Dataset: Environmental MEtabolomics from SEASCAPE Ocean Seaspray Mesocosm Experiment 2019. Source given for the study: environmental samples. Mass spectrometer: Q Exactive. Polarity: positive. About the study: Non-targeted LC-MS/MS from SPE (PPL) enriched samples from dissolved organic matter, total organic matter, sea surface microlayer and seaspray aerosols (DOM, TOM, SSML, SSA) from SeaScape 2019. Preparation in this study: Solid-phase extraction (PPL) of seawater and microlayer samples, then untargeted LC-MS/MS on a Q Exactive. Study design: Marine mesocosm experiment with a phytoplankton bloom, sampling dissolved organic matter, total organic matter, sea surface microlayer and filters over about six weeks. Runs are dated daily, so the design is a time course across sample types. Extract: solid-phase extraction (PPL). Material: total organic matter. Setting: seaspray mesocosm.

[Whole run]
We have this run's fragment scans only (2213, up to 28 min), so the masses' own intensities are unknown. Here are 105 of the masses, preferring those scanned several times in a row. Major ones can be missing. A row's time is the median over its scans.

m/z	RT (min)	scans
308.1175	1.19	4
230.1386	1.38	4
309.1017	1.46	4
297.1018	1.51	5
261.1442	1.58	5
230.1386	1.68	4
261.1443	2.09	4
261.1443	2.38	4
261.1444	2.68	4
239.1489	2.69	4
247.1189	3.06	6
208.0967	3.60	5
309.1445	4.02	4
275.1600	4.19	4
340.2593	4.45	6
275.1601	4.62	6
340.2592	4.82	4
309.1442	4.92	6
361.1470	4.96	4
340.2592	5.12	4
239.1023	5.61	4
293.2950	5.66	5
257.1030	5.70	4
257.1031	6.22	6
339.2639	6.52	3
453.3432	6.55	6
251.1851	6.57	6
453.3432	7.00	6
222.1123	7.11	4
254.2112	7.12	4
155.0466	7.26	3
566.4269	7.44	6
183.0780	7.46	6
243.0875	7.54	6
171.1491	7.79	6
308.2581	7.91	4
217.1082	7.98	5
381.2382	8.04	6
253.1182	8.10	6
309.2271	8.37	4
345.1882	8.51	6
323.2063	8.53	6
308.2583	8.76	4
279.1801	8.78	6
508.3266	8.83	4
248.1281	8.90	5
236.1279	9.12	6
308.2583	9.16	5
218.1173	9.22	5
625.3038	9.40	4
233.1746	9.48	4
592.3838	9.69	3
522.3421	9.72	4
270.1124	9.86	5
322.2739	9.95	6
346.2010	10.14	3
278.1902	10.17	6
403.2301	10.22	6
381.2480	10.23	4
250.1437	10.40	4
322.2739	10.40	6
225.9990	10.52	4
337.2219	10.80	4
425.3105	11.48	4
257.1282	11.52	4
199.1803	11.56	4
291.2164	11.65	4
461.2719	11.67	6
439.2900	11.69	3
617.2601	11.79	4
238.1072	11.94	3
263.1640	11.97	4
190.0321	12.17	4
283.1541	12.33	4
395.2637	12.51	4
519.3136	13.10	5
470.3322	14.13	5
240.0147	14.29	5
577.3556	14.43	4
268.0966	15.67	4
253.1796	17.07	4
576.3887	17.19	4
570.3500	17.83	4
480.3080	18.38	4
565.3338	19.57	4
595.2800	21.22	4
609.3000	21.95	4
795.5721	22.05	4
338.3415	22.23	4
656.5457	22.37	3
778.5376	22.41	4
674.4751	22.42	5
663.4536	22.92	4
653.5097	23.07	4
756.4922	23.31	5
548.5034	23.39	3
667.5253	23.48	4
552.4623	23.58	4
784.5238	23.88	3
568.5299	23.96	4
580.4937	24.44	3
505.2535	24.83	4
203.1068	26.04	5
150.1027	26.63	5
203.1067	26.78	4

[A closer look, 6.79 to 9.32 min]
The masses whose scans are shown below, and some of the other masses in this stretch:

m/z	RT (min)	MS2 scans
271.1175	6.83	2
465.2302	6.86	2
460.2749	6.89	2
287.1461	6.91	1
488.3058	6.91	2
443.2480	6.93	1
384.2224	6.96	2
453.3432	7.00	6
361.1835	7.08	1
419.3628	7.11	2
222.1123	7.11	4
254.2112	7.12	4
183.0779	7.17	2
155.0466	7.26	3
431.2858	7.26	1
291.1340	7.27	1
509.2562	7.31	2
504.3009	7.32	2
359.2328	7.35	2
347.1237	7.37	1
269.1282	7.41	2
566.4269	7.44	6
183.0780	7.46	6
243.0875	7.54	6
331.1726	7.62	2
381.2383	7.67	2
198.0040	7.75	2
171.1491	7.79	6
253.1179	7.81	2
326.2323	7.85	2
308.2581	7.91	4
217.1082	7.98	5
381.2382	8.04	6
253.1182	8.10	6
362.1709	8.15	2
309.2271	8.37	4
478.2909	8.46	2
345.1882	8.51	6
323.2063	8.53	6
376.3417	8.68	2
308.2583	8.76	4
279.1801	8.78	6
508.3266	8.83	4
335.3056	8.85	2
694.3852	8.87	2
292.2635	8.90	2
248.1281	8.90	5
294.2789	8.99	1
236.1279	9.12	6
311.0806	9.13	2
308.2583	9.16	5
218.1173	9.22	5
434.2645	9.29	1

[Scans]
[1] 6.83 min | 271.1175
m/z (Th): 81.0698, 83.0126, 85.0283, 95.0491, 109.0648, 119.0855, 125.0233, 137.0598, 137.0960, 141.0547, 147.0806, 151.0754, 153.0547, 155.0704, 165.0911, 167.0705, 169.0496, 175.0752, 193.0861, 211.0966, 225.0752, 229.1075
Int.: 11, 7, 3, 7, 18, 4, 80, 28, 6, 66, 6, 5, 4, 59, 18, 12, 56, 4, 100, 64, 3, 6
Ion C13H19O6+, likely [M+H]+ of C13H18O6; structure open.
Peak assignments: 81.0698: C6H9+ (C7H10O6 lost) | 83.0126: C4H3O2+ (C9H16O4 lost) | 95.0491: C6H7O+ (C7H12O5 lost) | 109.0648: C7H9O+ (C6H10O5 lost) | 119.0855: C9H11+ (C4H8O6 lost) | 125.0233: C6H5O3+ (C7H14O3 lost) | 137.0598: C8H9O2+ (C5H10O4 lost) | 137.0960: C9H13O+ (C4H6O5 lost) | 141.0547: C7H9O3+ (C6H10O3 lost) | 147.0806: C10H11O+ (C3H8O5 lost) | 151.0754: C9H11O2+ (C4H8O4 lost) | 155.0704: C8H11O3+ (C5H8O3 lost) | 165.0911: C10H13O2+ (C3H6O4 lost) | 167.0705: C9H11O3+ (C4H8O3 lost) | 169.0496: C8H9O4+ (C5H10O2 lost) | 193.0861: C11H13O3+ (C2H6O3 lost) | 211.0966: C11H15O4+ (C2H4O2 lost) | 229.1075: C11H17O5+ (C2H2O lost)
Possible structures for C13H18O6 [M+H]+ (probability): 0.12 CC(=O)OC(C)CC(O)Cc1cc(O)c(C)c(=O)o1 (in silico) | 0.88 other

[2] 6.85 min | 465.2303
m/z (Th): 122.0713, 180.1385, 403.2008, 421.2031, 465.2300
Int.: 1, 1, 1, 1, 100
Composition C19H38NaO11+; not identified further. Another ion of the same compound would help confirm this.

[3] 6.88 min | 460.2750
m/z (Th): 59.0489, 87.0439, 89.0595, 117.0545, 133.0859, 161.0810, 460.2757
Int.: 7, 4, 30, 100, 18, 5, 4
Likely COC(=O)COCCOCCOCCOCCOCCOCCOCCOCCO (C19H38O11, [M+NH4]+). Class: Carboxylic acids and derivatives.
Peak assignments: 59.0489: C3H7O+ | 89.0595: C4H9O2+ (*CCOCCO) | 117.0545: C5H9O3+ | 133.0859: C6H13O3+ (*CCOCCOCCO) | 161.0810: C7H13O4+ | 460.2757: C19H42NO11+ precursor
Possible structures for C19H38O11 [M+NH4]+ (probability): 0.73 COC(=O)COCCOCCOCCOCCOCCOCCOCCOCCO | 0.05 O=C(O)CCOCCOCCOCCOCCOCCOCCOCCOCCO | 0.22 other

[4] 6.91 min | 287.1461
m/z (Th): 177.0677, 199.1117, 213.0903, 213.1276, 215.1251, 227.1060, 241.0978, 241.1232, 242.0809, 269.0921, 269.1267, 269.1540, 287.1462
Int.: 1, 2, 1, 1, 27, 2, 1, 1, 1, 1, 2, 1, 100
Ion C12H24NaO6+, likely [M+Na]+ of C12H24O6; structure open. A better scan would help confirm this.
Peak assignments: 215.1251: C9H20NaO4+ (C3H4O2 lost) | 287.1462: C12H24NaO6+ precursor
Possible structures for C12H24O6 [M+Na]+ (probability): 0.21 3-[2-[2-(2-propoxyethoxy)ethoxy]ethoxy]propanoic acid, CCCOCCOCCOCCOCCC(=O)O | 0.79 other

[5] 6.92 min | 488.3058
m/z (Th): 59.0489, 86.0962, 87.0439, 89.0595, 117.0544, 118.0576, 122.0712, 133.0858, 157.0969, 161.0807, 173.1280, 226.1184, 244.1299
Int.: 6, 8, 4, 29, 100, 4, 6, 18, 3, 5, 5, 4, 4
Ion C21H46NO11+, likely [M+NH4]+ of C21H42O11; structure open. Class: Carboxylic acids and derivatives.
Peak assignments: 59.0489: C3H7O+ | 89.0595: C4H9O2+ | 117.0544: C5H9O3+ | 133.0858: C6H13O3+ | 161.0807: C7H13O4+
Possible structures for C21H42O11 [M+NH4]+ (probability): 0.38 CCOCCOCCOCCOCCOCCOCCOCCOCCOCC(=O)OC | 0.25 CCOC(=O)CCOCCOCCOCCOCCOCCOCCOCCOCCO | 0.37 other

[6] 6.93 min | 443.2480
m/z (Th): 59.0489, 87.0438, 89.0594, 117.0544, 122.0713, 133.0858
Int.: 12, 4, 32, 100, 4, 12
Elutes with scan 3, and the two masses fit one molecule, C19H38O11, as [M+NH4]+ there and [M+H]+ here. So this ion is probably C19H39O11+.
Peak assignments: 59.0489: C3H7O+ | 89.0594: C4H9O2+ | 117.0544: C5H9O3+ | 133.0858: C6H13O3+
Possible structures for C19H38O11 [M+H]+ (probability): 0.43 COC(=O)COCCOCCOCCOCCOCCOCCOCCOCCO | 0.10 O=C(O)CCOCCOCCOCCOCCOCCOCCOCCOCCO | 0.47 other

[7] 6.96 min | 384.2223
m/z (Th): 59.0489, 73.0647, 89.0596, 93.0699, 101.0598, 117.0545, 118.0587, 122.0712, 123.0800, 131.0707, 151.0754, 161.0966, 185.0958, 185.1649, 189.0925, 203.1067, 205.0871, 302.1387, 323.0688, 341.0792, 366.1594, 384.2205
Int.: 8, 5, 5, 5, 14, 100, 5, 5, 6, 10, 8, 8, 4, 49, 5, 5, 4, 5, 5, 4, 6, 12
Ion C16H34NO9+, likely [M+NH4]+ of C16H30O9; structure open. A better scan would help confirm this.
Peak assignments: 59.0489: C3H7O+ | 73.0647: C4H9O+ | 89.0596: C4H9O2+ | 93.0699: C7H9+ | 101.0598: C5H9O2+ | 117.0545: C5H9O3+ | 123.0800: C8H11O+ | 131.0707: C6H11O3+ | 151.0754: C9H11O2+ | 161.0966: C11H13O+ | 185.0958: C13H13O+ | 203.1067: C13H15O2+ | 384.2205: C16H34NO9+ precursor
Possible structures for C16H30O9 [M+NH4]+ (probability): 0.10 CCOC(=O)CCOCCOCCOCCOCCOCC(=O)OC | 0.90 other

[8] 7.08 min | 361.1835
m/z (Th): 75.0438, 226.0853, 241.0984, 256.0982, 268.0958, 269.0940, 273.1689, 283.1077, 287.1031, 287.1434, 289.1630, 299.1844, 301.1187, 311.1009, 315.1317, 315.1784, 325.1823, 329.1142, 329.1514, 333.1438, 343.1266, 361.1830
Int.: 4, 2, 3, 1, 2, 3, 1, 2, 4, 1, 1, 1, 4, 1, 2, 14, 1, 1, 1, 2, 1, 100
Ion C15H30NaO8+, likely [M+Na]+ of C15H30O8; structure open.

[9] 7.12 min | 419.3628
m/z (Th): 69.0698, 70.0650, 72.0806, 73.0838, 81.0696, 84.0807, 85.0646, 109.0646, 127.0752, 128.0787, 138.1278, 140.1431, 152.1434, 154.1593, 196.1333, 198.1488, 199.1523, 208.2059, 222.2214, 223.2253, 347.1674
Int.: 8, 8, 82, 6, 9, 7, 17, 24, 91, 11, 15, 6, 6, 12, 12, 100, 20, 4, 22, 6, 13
Formula candidates: C26H47N2O2+ 0.69. Assuming C26H47N2O2+: assigned ions: 222.2214 C15H28N+, 198.1488 C11H20NO2+, 196.1333 C11H18NO2+, 154.1593 C10H20N+, 152.1434 C10H18N+, 140.1431 C9H18N+, 138.1278 C9H16N+, 127.0752 C7H11O2+, 109.0646 C7H9O+, 85.0646 C5H9O+, 84.0807 C5H10N+, 81.0696 C6H9+, 72.0806 C4H10N+, 70.0650 C4H8N+, 69.0698 C5H9+. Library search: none.

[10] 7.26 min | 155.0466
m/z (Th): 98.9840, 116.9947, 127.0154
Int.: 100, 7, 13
Composition C4H12O4P+; not identified further. Class: Organic phosphoric acids and derivatives. Possibly formed in the source.
Peak assignments: 98.9840: H4O4P+ (C4H8 lost) | 127.0154: C2H8O4P+ (C2H4 lost)

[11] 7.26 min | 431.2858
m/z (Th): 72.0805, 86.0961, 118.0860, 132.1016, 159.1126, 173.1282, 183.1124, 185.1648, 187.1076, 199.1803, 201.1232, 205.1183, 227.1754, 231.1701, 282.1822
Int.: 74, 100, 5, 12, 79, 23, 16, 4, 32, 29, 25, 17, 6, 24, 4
Ion C20H39N4O6+, likely [M+H]+ of C20H38N4O6; structure open. Class: Polypeptides.
Peak assignments: 72.0805: C4H10N+ | 86.0961: C5H12N+ | 118.0860: C5H12NO2+ | 132.1016: C6H14NO2+ | 159.1126: C7H15N2O2+ | 173.1282: C8H17N2O2+ | 183.1124: C9H15N2O2+ | 187.1076: C8H15N2O3+ | 199.1803: C11H23N2O+ | 201.1232: C9H17N2O3+ | 205.1183: C8H17N2O4+ | 227.1754: C12H23N2O2+ | 231.1701: C11H23N2O3+

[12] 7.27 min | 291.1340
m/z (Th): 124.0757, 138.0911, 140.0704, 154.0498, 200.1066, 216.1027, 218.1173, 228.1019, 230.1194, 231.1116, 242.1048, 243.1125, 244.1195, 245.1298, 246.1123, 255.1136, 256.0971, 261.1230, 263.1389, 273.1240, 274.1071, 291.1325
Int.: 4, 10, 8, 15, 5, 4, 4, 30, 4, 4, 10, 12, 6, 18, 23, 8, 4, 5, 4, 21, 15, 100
Ion C15H19N2O4+, likely [M+H]+ of C15H18N2O4; structure open.
Peak assignments: 124.0757: C7H10NO+ (C8H9NO3 lost) | 138.0911: C8H12NO+ (C7H7NO3 lost) | 140.0704: C7H10NO2+ (C8H9NO2 lost) | 154.0498: C7H8NO3+ (C8H11NO lost) | 200.1066: C13H14NO+ (C2H5NO3 lost) | 216.1027: C13H14NO2+ (C2H5NO2 lost) | 218.1173: C13H16NO2+ (C2H3NO2 lost) | 228.1019: C14H14NO2+ (CH5NO2 lost) | 242.1048: C14H14N2O2+• | 243.1125: C14H15N2O2+ (CH4O2 lost) | 246.1123: C14H16NO3+ (CH3NO lost) | 255.1136: C15H15N2O2+ (2 H2O lost) | 256.0971: C15H14NO3+ (H2O + NH3 lost) | 261.1230: C14H17N2O3+ (CH2O lost) | 263.1389: C14H19N2O3+ (CO lost) | 273.1240: C15H17N2O3+ (H2O lost) | 274.1071: C15H16NO4+ (NH3 lost) | 291.1325: C15H19N2O4+ precursor

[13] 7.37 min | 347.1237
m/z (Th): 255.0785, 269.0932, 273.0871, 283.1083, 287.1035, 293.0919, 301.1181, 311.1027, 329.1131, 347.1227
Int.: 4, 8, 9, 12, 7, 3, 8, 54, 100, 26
Ion C17H19N2O6+, likely [M+H]+ of C17H18N2O6; structure open.
Peak assignments: 273.0871: C14H13N2O4+ (C3H6O2 lost) | 283.1083: C16H15N2O3+ (CH2O2 + H2O lost) | 287.1035: C15H15N2O4+ (C2H4O2 lost) | 301.1181: C16H17N2O4+ (CH2O2 lost) | 311.1027: C17H15N2O4+ (2 H2O lost) | 329.1131: C17H17N2O5+ (H2O lost) | 347.1227: C17H19N2O6+ precursor
Possible structures for C17H18N2O6 [M+H]+ (probability): 0.20 O=Cc1cc(CCC(=O)O)c(Cc2[nH]c(C=O)cc2CCC(=O)O)[nH]1 | 0.80 other

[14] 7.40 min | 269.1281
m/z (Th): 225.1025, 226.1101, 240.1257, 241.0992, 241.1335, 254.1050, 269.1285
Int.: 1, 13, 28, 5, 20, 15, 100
Ion C16H17N2O2+, likely [M+H]+ of C16H16N2O2; structure open.
Peak assignments: 226.1101: C14H14N2O+• | 240.1257: C15H16N2O+• | 241.1335: C15H17N2O+ (CO lost) | 254.1050: C15H14N2O2+• | 269.1285: C16H17N2O2+ precursor

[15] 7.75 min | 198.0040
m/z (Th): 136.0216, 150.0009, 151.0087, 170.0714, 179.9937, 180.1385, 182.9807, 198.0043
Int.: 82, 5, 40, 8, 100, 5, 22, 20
Ion C8H8NOS2+, likely [M+H]+ of C8H7NOS2; structure open. Class: Benzothiazoles.
Peak assignments: 136.0216: C7H6NS+ (CH2OS lost) | 150.0009: C7H4NOS+ (CH4S lost) | 151.0087: C7H5NOS+• | 179.9937: C8H6NS2+ (H2O lost) | 182.9807: C7H5NOS2+• | 198.0043: C8H8NOS2+ precursor
Possible structures for C8H7NOS2 [M+H]+ (probability): 0.21 2-methylsulfinyl-1,3-benzothiazole, CS(=O)c1nc2ccccc2s1 (in silico) | 0.79 other

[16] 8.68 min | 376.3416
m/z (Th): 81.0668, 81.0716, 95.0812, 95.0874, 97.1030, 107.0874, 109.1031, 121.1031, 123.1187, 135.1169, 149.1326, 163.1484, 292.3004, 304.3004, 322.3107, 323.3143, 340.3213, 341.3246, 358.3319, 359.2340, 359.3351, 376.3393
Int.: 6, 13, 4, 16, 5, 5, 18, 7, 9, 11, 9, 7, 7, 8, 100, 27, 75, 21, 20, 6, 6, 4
Mass differences fit H2O to 358.3319, 2 H2O to 340.3213, 3 H2O to 322.3107. Formula candidates: C21H46NO4+ 0.93. Assuming C21H46NO4+: assigned product ions: 358.3319 C21H44NO3+, 340.3213 C21H42NO2+, 322.3107 C21H40NO+, 304.3004 C21H38N+, 292.3004 C20H38N+, 163.1484 C12H19+, 149.1326 C11H17+, 135.1169 C10H15+. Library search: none.

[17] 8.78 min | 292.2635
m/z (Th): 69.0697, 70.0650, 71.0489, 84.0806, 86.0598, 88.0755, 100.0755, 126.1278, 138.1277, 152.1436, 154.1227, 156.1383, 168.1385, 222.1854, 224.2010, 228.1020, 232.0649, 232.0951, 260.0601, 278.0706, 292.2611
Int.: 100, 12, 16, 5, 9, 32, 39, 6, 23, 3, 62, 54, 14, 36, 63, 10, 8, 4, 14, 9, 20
Composition C19H34NO+; not identified further.
Peak assignments: 69.0697: C5H9+ | 70.0650: C4H8N+ | 71.0489: C4H7O+ | 84.0806: C5H10N+ | 86.0598: C4H8NO+ | 88.0755: C4H10NO+ | 100.0755: C5H10NO+ (C14H24 lost) | 126.1278: C8H16N+ (C11H18O lost) | 138.1277: C9H16N+ (C10H18O lost) | 154.1227: C9H16NO+ (C10H18 lost) | 156.1383: C9H18NO+ (C10H16 lost) | 168.1385: C10H18NO+ (C9H16 lost) | 222.1854: C14H24NO+ (C5H10 lost) | 224.2010: C14H26NO+ (C5H8 lost) | 292.2611: C19H34NO+ precursor

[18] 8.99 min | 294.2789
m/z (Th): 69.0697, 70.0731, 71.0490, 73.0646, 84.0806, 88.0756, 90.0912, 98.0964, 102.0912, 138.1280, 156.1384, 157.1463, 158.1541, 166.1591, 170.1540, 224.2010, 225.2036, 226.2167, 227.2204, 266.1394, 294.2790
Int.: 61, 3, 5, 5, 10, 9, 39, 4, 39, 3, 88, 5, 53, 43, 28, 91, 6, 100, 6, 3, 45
Composition C19H36NO+; not identified further.
Peak assignments: 69.0697: C5H9+ | 71.0490: C4H7O+ | 73.0646: C4H9O+ | 84.0806: C5H10N+ | 88.0756: C4H10NO+ | 90.0912: C4H12NO+ | 102.0912: C5H12NO+ (C14H24 lost) | 156.1384: C9H18NO+ (C10H18 lost) | 158.1541: C9H20NO+ (C10H16 lost) | 166.1591: C11H20N+ (C8H16O lost) | 170.1540: C10H20NO+ (C9H16 lost) | 224.2010: C14H26NO+ (C5H10 lost) | 226.2167: C14H28NO+ (C5H8 lost) | 294.2790: C19H36NO+ precursor

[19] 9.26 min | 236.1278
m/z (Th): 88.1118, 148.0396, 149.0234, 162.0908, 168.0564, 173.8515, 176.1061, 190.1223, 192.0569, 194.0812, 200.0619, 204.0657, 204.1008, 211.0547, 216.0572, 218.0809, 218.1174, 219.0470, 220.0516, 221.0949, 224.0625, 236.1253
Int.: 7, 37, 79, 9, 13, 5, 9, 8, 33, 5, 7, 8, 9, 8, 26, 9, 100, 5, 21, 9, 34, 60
Ion C13H18NO3+, likely [M+H]+ of C13H17NO3; structure open. Class: Benzene and substituted derivatives. A better scan would help confirm this.
Peak assignments: 88.1118: C5H14N+ (C8H4O3 lost) | 148.0396: C8H6NO2+ (C5H12O lost) | 149.0234: C8H5O3+ (C5H13N lost) | 162.0908: C10H12NO+ (C3H6O2 lost) | 168.0564: C12H8O+• | 176.1061: C11H14NO+ (C2H4O2 lost) | 190.1223: C12H16NO+ (CH2O2 lost) | 194.0812: C10H12NO3+ (C3H6 lost) | 218.1174: C13H16NO2+ (H2O lost) | 236.1253: C13H18NO3+ precursor

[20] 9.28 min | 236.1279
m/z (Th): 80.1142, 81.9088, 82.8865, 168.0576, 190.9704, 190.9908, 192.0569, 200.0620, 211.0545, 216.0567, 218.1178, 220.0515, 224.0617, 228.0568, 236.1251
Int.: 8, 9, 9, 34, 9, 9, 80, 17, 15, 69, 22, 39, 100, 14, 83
Composition C13H18NO3+; not identified further. A better scan would help confirm this.

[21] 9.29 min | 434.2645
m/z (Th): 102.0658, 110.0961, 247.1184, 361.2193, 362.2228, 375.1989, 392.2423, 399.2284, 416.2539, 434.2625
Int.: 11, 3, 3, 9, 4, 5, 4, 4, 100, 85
Composition C23H36N3O5+; not identified further.
Peak assignments: 102.0658: C3H8N3O+ | 416.2539: C23H34N3O4+ (H2O lost) | 434.2625: C23H36N3O5+ precursor

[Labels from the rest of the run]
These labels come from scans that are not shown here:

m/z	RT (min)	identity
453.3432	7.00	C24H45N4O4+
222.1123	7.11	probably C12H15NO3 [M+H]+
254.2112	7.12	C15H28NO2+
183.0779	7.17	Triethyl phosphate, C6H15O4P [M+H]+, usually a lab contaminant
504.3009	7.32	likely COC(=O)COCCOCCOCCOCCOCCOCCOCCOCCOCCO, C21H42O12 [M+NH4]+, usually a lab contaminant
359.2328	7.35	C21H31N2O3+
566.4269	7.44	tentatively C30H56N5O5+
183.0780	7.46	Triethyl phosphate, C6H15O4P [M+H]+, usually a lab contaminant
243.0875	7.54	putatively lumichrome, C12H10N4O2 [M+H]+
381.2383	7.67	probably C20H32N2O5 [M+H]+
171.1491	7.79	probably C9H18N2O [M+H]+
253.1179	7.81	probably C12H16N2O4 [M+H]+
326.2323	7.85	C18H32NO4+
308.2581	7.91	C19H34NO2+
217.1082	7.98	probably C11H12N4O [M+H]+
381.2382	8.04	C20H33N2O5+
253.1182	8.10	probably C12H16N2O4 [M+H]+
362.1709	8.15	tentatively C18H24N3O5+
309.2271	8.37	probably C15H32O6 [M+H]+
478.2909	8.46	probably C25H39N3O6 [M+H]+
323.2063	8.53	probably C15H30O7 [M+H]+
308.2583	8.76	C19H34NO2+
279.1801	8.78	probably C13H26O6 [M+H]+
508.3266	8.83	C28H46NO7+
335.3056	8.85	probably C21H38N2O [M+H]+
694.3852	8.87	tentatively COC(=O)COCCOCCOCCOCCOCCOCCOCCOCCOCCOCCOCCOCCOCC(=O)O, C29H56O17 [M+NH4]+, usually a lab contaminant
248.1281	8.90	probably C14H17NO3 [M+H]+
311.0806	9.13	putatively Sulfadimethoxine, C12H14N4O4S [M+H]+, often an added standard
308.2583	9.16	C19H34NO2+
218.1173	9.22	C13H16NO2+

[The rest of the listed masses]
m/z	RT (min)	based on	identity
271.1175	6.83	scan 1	probably C13H18O6 [M+H]+
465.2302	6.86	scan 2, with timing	probably [M+Na]+ of the molecule that gives 460.2749 (likely COC(=O)COCCOCCOCCOCCOCCOCCOCCOCCO), usually a lab contaminant
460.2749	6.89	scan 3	likely COC(=O)COCCOCCOCCOCCOCCOCCOCCOCCO, C19H38O11 [M+NH4]+, usually a lab contaminant
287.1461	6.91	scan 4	probably C12H24O6 [M+Na]+
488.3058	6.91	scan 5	probably C21H42O11 [M+NH4]+, in a PEG-type series, so probably a contaminant
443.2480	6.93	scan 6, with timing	probably [M+H]+ of the molecule that gives 460.2749 (likely COC(=O)COCCOCCOCCOCCOCCOCCOCCOCCO), usually a lab contaminant
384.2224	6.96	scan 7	probably C16H30O9 [M+NH4]+
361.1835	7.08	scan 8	probably C15H30O8 [M+Na]+
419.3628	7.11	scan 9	not assigned
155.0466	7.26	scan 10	C4H12O4P+
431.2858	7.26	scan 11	probably C20H38N4O6 [M+H]+
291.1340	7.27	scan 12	probably C15H18N2O4 [M+H]+
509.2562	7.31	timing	probably [M+Na]+ of the molecule that gives 504.3009 (likely COC(=O)COCCOCCOCCOCCOCCOCCOCCOCCOCCO), usually a lab contaminant
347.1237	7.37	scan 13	probably C17H18N2O6 [M+H]+
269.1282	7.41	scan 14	probably C16H16N2O2 [M+H]+
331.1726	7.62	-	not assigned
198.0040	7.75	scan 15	probably C8H7NOS2 [M+H]+
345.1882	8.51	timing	probably [M+Na]+ of the molecule that gives 323.2063 (C15H30O7)
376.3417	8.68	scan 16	not assigned
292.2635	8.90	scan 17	C19H34NO+
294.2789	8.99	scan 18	C19H36NO+
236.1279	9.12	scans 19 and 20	probably C13H17NO3 [M+H]+
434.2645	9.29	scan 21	C23H36N3O5+

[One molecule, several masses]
- At 6.89 min, 3 masses probably come from one molecule, likely COC(=O)COCCOCCOCCOCCOCCOCCOCCOCCO (C19H38O11), usually a lab contaminant: 460.2749 [M+NH4]+, 443.2480 [M+H]+ and 465.2302 [M+Na]+.
- At 7.32 min, 2 masses probably come from one molecule, likely COC(=O)COCCOCCOCCOCCOCCOCCOCCOCCOCCO (C21H42O12), usually a lab contaminant: 504.3009 [M+NH4]+ and 509.2562 [M+Na]+.
- At 8.53 min, 2 masses probably come from one molecule, C15H30O7: 323.2063 [M+H]+ and 345.1882 [M+Na]+.